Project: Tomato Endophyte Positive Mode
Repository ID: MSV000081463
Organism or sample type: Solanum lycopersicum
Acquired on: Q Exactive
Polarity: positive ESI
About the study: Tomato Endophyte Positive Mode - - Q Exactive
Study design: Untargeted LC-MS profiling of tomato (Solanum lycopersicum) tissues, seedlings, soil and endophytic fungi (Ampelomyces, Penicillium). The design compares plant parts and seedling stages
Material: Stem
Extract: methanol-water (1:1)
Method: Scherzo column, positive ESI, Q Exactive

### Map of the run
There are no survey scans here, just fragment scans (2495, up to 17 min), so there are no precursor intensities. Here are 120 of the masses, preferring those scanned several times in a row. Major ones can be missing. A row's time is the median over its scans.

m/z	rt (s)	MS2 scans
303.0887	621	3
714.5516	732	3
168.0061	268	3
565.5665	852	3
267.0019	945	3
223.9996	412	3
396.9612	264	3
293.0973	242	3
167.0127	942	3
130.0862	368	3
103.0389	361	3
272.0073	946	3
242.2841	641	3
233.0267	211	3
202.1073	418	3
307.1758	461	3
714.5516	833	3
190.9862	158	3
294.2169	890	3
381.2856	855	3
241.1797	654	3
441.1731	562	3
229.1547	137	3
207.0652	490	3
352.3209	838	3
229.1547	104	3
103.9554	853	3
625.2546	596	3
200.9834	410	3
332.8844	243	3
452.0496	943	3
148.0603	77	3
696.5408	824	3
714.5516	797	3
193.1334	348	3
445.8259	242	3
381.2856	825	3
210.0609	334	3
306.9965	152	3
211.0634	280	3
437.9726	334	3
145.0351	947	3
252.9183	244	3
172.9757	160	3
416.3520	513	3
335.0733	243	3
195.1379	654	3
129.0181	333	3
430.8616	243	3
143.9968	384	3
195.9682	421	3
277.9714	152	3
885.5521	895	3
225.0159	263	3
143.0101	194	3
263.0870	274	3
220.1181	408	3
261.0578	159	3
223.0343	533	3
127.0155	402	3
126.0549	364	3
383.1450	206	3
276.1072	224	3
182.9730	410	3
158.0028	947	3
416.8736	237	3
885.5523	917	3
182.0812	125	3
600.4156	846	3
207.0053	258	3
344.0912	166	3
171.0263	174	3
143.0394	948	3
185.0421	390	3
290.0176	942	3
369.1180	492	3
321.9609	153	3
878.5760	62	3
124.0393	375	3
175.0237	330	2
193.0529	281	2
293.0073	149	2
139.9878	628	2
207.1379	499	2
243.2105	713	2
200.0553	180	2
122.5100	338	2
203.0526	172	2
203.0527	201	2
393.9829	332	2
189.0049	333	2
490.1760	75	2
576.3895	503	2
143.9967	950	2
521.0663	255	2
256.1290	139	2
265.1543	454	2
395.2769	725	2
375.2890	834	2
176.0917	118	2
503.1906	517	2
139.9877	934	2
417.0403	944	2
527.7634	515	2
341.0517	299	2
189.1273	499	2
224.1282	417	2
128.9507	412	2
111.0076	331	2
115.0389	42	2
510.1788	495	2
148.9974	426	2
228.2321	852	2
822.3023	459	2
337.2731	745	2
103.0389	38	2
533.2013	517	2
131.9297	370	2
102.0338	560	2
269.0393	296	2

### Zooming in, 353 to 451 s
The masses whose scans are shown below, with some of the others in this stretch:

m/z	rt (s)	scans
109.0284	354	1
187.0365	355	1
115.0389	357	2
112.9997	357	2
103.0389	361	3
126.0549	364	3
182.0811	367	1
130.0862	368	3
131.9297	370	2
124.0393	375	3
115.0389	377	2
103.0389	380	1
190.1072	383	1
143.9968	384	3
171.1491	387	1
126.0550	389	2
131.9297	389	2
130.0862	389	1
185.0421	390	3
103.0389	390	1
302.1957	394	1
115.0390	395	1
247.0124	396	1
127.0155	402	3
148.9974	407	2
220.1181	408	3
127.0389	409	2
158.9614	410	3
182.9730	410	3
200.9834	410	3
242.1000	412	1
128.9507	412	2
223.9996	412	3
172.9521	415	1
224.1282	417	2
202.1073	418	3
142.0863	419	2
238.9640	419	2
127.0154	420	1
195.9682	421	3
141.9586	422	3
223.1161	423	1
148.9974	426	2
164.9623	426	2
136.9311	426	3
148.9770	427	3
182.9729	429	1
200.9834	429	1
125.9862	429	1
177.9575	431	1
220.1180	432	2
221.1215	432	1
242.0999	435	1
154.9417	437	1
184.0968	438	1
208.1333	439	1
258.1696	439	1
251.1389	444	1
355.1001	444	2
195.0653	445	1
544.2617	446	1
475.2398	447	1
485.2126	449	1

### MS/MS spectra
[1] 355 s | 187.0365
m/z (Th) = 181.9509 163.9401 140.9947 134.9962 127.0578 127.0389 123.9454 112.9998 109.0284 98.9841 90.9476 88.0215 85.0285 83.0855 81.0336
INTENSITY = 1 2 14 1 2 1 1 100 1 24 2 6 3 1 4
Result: Composition C4H12O6P+; not identified further. (p = 0.98).
Chance of each structure for C4H11O6P [M+H]+: 2,3-dihydroxypropyl methyl hydrogen phosphate, COP(=O)(O)OCC(O)CO (24%) | 1,3-dihydroxypropan-2-yl methyl hydrogen phosphate, COP(=O)(O)OC(CO)CO (23%) | none of these (53%)

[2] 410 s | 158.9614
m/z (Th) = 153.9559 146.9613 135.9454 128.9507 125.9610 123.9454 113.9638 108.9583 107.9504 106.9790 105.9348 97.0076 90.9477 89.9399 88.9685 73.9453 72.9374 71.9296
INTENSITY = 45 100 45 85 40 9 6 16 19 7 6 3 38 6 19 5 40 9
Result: Likely salt cluster ion. (p = 0.80)

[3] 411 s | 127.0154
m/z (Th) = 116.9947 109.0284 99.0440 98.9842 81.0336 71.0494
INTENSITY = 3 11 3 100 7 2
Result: [M+H]+ of C2H7O4P, probably Ethyl dihydrogen phosphate, CCOP(=O)(O)O. (p = 0.79). Likely class: Organic phosphoric acids and derivatives.
Chance of each structure for C2H7O4P [M+H]+: Ethyl dihydrogen phosphate, CCOP(=O)(O)O (79%) | none of these (21%)

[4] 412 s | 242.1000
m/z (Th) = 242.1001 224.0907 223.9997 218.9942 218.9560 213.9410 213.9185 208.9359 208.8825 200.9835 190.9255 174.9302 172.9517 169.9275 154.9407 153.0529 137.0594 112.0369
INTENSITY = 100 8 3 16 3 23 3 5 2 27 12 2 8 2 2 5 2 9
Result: Composition C9H17NNaO5+; not identified further.

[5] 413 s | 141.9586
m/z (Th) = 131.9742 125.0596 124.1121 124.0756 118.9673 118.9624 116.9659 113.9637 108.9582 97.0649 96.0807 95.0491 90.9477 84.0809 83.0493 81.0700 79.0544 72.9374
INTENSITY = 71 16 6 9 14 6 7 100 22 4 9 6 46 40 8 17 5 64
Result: Likely inorganic or metal-containing ion. (p = 0.80)

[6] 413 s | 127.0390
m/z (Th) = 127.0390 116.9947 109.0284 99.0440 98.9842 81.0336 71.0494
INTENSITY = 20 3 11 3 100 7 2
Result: Assigned ions: 109.0284 C6H5O2+, 81.0336 C5H5O+. Composition C6H7O3+; not identified further. Some main peaks are unassigned, so the spectrum may be mixed.

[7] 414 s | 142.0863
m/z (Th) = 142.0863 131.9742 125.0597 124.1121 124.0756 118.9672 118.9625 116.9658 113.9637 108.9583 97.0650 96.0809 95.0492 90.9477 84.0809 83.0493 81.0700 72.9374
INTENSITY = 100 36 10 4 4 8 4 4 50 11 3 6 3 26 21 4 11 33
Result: Ion formula probably C7H12NO2+.

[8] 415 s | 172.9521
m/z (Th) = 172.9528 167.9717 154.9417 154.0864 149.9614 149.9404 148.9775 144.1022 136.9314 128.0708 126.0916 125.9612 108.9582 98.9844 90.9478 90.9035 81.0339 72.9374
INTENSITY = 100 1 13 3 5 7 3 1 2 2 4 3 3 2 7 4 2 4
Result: Likely iron adduct ion: FeC2H3N3O3+. (p = 0.83)

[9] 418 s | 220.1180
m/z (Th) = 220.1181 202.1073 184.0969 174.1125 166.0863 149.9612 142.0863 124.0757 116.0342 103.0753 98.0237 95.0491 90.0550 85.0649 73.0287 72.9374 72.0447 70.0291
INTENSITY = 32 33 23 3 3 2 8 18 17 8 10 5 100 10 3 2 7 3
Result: Neutral formula C9H17NO5 ([M+H]+); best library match pantothenic acid, SMILES C(=O)(O)CCNC(=O)C(O)C(C)(C)CO. A positional isomer or stereoisomer could give the same spectrum. Belongs to Organic oxygen compounds / Organooxygen compounds.

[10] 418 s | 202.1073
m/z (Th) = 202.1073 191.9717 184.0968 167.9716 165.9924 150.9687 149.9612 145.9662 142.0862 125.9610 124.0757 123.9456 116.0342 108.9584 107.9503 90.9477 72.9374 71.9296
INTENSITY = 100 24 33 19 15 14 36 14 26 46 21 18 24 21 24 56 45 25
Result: Ion formula probably C9H16NO4+. Some main peaks are unassigned, so the spectrum may be mixed.

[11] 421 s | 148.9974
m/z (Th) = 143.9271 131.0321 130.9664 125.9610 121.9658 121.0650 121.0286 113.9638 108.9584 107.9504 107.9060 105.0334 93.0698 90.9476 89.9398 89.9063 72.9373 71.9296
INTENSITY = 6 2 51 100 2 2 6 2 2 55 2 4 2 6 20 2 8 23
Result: Composition C2H7NaO4P+; not identified further. This ion alone may not settle the call. Some main peaks are unassigned, so the spectrum may be mixed.

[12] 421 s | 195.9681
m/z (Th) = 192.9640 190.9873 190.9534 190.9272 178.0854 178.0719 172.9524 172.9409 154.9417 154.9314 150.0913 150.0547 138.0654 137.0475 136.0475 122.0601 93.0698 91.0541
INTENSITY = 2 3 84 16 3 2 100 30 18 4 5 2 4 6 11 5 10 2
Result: Likely inorganic or metal-containing ion. A better scan would help confirm this. (p = 0.78)

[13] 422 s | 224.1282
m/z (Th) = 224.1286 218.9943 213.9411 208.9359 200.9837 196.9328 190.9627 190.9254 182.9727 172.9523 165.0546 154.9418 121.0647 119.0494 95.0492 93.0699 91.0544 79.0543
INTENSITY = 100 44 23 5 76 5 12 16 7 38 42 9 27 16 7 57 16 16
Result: Ion formula probably C12H18NO3+.

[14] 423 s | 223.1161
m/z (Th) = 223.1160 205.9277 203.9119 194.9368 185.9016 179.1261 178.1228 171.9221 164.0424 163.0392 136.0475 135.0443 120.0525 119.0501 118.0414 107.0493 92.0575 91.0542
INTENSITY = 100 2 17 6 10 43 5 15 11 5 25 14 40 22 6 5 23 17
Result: Composition C12H16NO3+; not identified further. The selected precursor is its M+1 isotope peak.

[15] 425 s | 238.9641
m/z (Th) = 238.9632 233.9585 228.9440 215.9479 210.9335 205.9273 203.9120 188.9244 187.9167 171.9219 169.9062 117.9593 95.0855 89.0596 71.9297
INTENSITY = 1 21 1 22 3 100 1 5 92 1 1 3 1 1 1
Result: Likely inorganic or metal-containing ion. (p = 0.80)

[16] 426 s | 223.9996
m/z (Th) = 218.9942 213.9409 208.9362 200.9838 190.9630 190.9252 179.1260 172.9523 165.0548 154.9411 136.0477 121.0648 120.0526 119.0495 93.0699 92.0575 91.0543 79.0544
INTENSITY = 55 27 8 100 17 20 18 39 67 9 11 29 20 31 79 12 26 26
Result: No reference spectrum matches. Formula: undetermined.

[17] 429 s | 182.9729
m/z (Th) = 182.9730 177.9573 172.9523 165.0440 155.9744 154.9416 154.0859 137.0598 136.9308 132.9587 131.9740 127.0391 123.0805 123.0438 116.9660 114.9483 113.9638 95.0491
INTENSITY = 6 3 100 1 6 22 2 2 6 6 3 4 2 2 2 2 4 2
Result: Likely inorganic or metal-containing ion. (p = 0.80)

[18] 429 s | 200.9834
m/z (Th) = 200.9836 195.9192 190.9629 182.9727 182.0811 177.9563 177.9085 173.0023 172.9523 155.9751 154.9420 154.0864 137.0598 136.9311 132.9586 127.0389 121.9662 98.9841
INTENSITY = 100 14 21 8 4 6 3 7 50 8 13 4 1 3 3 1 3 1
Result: Likely inorganic or metal-containing ion. (p = 0.80)

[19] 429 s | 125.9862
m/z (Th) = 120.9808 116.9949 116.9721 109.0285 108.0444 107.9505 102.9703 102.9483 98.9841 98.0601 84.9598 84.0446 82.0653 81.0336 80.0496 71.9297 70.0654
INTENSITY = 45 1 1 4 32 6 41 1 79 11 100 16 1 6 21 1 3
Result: Likely calcium adduct ion: CaC3H4NO2+. (p = 0.65)

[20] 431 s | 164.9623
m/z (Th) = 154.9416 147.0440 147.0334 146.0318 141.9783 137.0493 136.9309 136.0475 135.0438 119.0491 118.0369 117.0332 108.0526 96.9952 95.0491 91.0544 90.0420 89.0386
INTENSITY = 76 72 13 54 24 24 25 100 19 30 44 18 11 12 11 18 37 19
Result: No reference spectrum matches. Formula: undetermined. Neutral losses: C2H4 to 136.9309.

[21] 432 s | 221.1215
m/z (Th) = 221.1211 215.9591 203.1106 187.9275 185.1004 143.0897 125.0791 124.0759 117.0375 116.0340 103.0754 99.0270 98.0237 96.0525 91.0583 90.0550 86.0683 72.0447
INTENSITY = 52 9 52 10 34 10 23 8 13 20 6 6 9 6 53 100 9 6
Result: Composition C9H18NO5+; not identified further. The selected precursor is its M+1 isotope peak.

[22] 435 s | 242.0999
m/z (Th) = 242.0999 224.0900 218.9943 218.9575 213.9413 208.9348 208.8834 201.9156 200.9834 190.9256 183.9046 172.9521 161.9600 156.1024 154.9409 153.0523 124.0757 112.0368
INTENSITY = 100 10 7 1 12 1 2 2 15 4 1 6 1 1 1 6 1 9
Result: Composition C9H17NNaO5+; not identified further.

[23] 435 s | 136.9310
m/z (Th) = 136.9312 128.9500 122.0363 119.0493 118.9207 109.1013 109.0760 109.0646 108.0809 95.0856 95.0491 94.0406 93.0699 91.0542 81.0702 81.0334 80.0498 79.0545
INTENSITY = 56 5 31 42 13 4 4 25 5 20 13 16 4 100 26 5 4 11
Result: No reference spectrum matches. Formula: undetermined. Neutral losses: H2O to 118.9207.

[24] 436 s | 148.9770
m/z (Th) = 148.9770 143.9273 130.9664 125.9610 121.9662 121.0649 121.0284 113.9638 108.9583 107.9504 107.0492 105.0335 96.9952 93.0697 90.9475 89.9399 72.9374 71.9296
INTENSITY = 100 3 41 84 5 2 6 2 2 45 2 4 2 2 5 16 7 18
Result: Likely iron adduct ion: FeC2H7NO3+. (p = 0.97)

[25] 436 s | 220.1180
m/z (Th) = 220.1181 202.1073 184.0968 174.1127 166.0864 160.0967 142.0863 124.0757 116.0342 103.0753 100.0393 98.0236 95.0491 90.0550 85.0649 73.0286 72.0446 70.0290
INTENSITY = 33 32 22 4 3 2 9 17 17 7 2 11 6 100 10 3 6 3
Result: The precursor loses H2O (water) to 202.1073, H4O2 (two waters) to 184.0968. Level 2: pantothenic acid | C9H17NO5 | [M+H]+ | C(=O)(NCCC(=O)O)C(O)C(C)(C)CO. Belongs to Organic oxygen compounds / Organooxygen compounds.

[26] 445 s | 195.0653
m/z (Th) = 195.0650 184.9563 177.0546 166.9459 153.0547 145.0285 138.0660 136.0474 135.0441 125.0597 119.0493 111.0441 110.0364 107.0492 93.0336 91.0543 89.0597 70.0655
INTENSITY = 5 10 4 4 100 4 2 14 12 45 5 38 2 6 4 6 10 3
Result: Composition C10H11O4+; not identified further. (p = 1.00)

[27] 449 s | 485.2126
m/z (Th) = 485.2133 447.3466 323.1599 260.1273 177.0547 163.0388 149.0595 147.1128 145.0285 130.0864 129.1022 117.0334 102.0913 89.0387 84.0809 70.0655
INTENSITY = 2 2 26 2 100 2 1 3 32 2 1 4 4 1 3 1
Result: Likely formula C22H32N2O10 ([M+H]+, ion C22H33N2O10+). (p = 0.93)

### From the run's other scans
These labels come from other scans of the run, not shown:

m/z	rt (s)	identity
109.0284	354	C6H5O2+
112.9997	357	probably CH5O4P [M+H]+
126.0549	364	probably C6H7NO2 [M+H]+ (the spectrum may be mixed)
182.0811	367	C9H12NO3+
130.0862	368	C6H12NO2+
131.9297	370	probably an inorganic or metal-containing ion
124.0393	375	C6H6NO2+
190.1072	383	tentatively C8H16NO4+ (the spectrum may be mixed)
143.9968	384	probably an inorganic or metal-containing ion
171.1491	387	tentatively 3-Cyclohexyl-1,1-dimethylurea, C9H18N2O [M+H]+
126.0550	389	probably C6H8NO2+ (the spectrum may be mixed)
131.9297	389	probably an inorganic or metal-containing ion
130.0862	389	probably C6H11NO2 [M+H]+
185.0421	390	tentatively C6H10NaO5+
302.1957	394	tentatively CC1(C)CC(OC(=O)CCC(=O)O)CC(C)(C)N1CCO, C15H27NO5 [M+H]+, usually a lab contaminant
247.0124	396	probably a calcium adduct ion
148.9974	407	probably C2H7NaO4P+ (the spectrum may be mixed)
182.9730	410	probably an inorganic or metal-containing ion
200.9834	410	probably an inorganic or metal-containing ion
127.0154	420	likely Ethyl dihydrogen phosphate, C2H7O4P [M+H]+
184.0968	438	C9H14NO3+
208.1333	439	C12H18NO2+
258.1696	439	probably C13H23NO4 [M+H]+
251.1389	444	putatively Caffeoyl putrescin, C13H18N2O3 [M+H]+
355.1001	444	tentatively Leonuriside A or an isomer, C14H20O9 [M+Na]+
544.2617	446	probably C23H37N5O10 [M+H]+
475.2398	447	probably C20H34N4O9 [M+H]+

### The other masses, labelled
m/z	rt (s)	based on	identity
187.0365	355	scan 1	C4H12O6P+
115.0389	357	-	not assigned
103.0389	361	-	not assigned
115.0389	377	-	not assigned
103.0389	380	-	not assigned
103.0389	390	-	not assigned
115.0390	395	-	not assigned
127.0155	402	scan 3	likely Ethyl dihydrogen phosphate, C2H7O4P [M+H]+
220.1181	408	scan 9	putatively pantothenic acid, C9H17NO5 [M+H]+
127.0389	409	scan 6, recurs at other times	probably C6H7O3+ (the spectrum may be mixed) (perhaps background, or a peak's tail)
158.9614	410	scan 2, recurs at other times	probably a salt cluster ion (perhaps background, or a peak's tail)
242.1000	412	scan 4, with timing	probably [M+Na]+ of the molecule that gives 220.1181 (putatively pantothenic acid)
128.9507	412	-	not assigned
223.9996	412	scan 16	not assigned
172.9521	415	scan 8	probably an iron adduct ion
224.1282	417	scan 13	tentatively C12H18NO3+
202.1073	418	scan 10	tentatively C9H16NO4+ (the spectrum may be mixed)
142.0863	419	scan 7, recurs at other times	tentatively C7H12NO2+ (perhaps background, or a peak's tail)
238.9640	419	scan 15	probably an inorganic or metal-containing ion
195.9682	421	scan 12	probably an inorganic or metal-containing ion
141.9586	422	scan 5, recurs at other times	probably an inorganic or metal-containing ion (perhaps background, or a peak's tail)
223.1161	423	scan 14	perhaps an isotope peak of C12H16NO3+
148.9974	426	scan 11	probably C2H7NaO4P+ (the spectrum may be mixed)
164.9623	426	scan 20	not assigned
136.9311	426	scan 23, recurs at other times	not assigned (perhaps background, or a peak's tail)
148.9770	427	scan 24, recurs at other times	probably an iron adduct ion (perhaps background, or a peak's tail)
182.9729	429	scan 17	probably an inorganic or metal-containing ion
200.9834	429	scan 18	probably an inorganic or metal-containing ion
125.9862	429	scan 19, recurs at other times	probably a calcium adduct ion (perhaps background, or a peak's tail)
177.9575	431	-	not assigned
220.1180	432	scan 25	putatively pantothenic acid, C9H17NO5 [M+H]+
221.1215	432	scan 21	perhaps an isotope peak of C9H18NO5+
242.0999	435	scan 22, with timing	probably [M+Na]+ of the molecule that gives 220.1180 (putatively pantothenic acid)
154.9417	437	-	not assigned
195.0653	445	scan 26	C10H11O4+
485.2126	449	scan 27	probably C22H32N2O10 [M+H]+

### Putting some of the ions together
- At 408 s, 2 masses probably come from one molecule, putatively pantothenic acid (C9H17NO5): 220.1181 [M+H]+ and 242.1000 [M+Na]+.
- At 432 s, 2 masses probably come from one molecule, putatively pantothenic acid (C9H17NO5): 220.1180 [M+H]+ and 242.0999 [M+Na]+.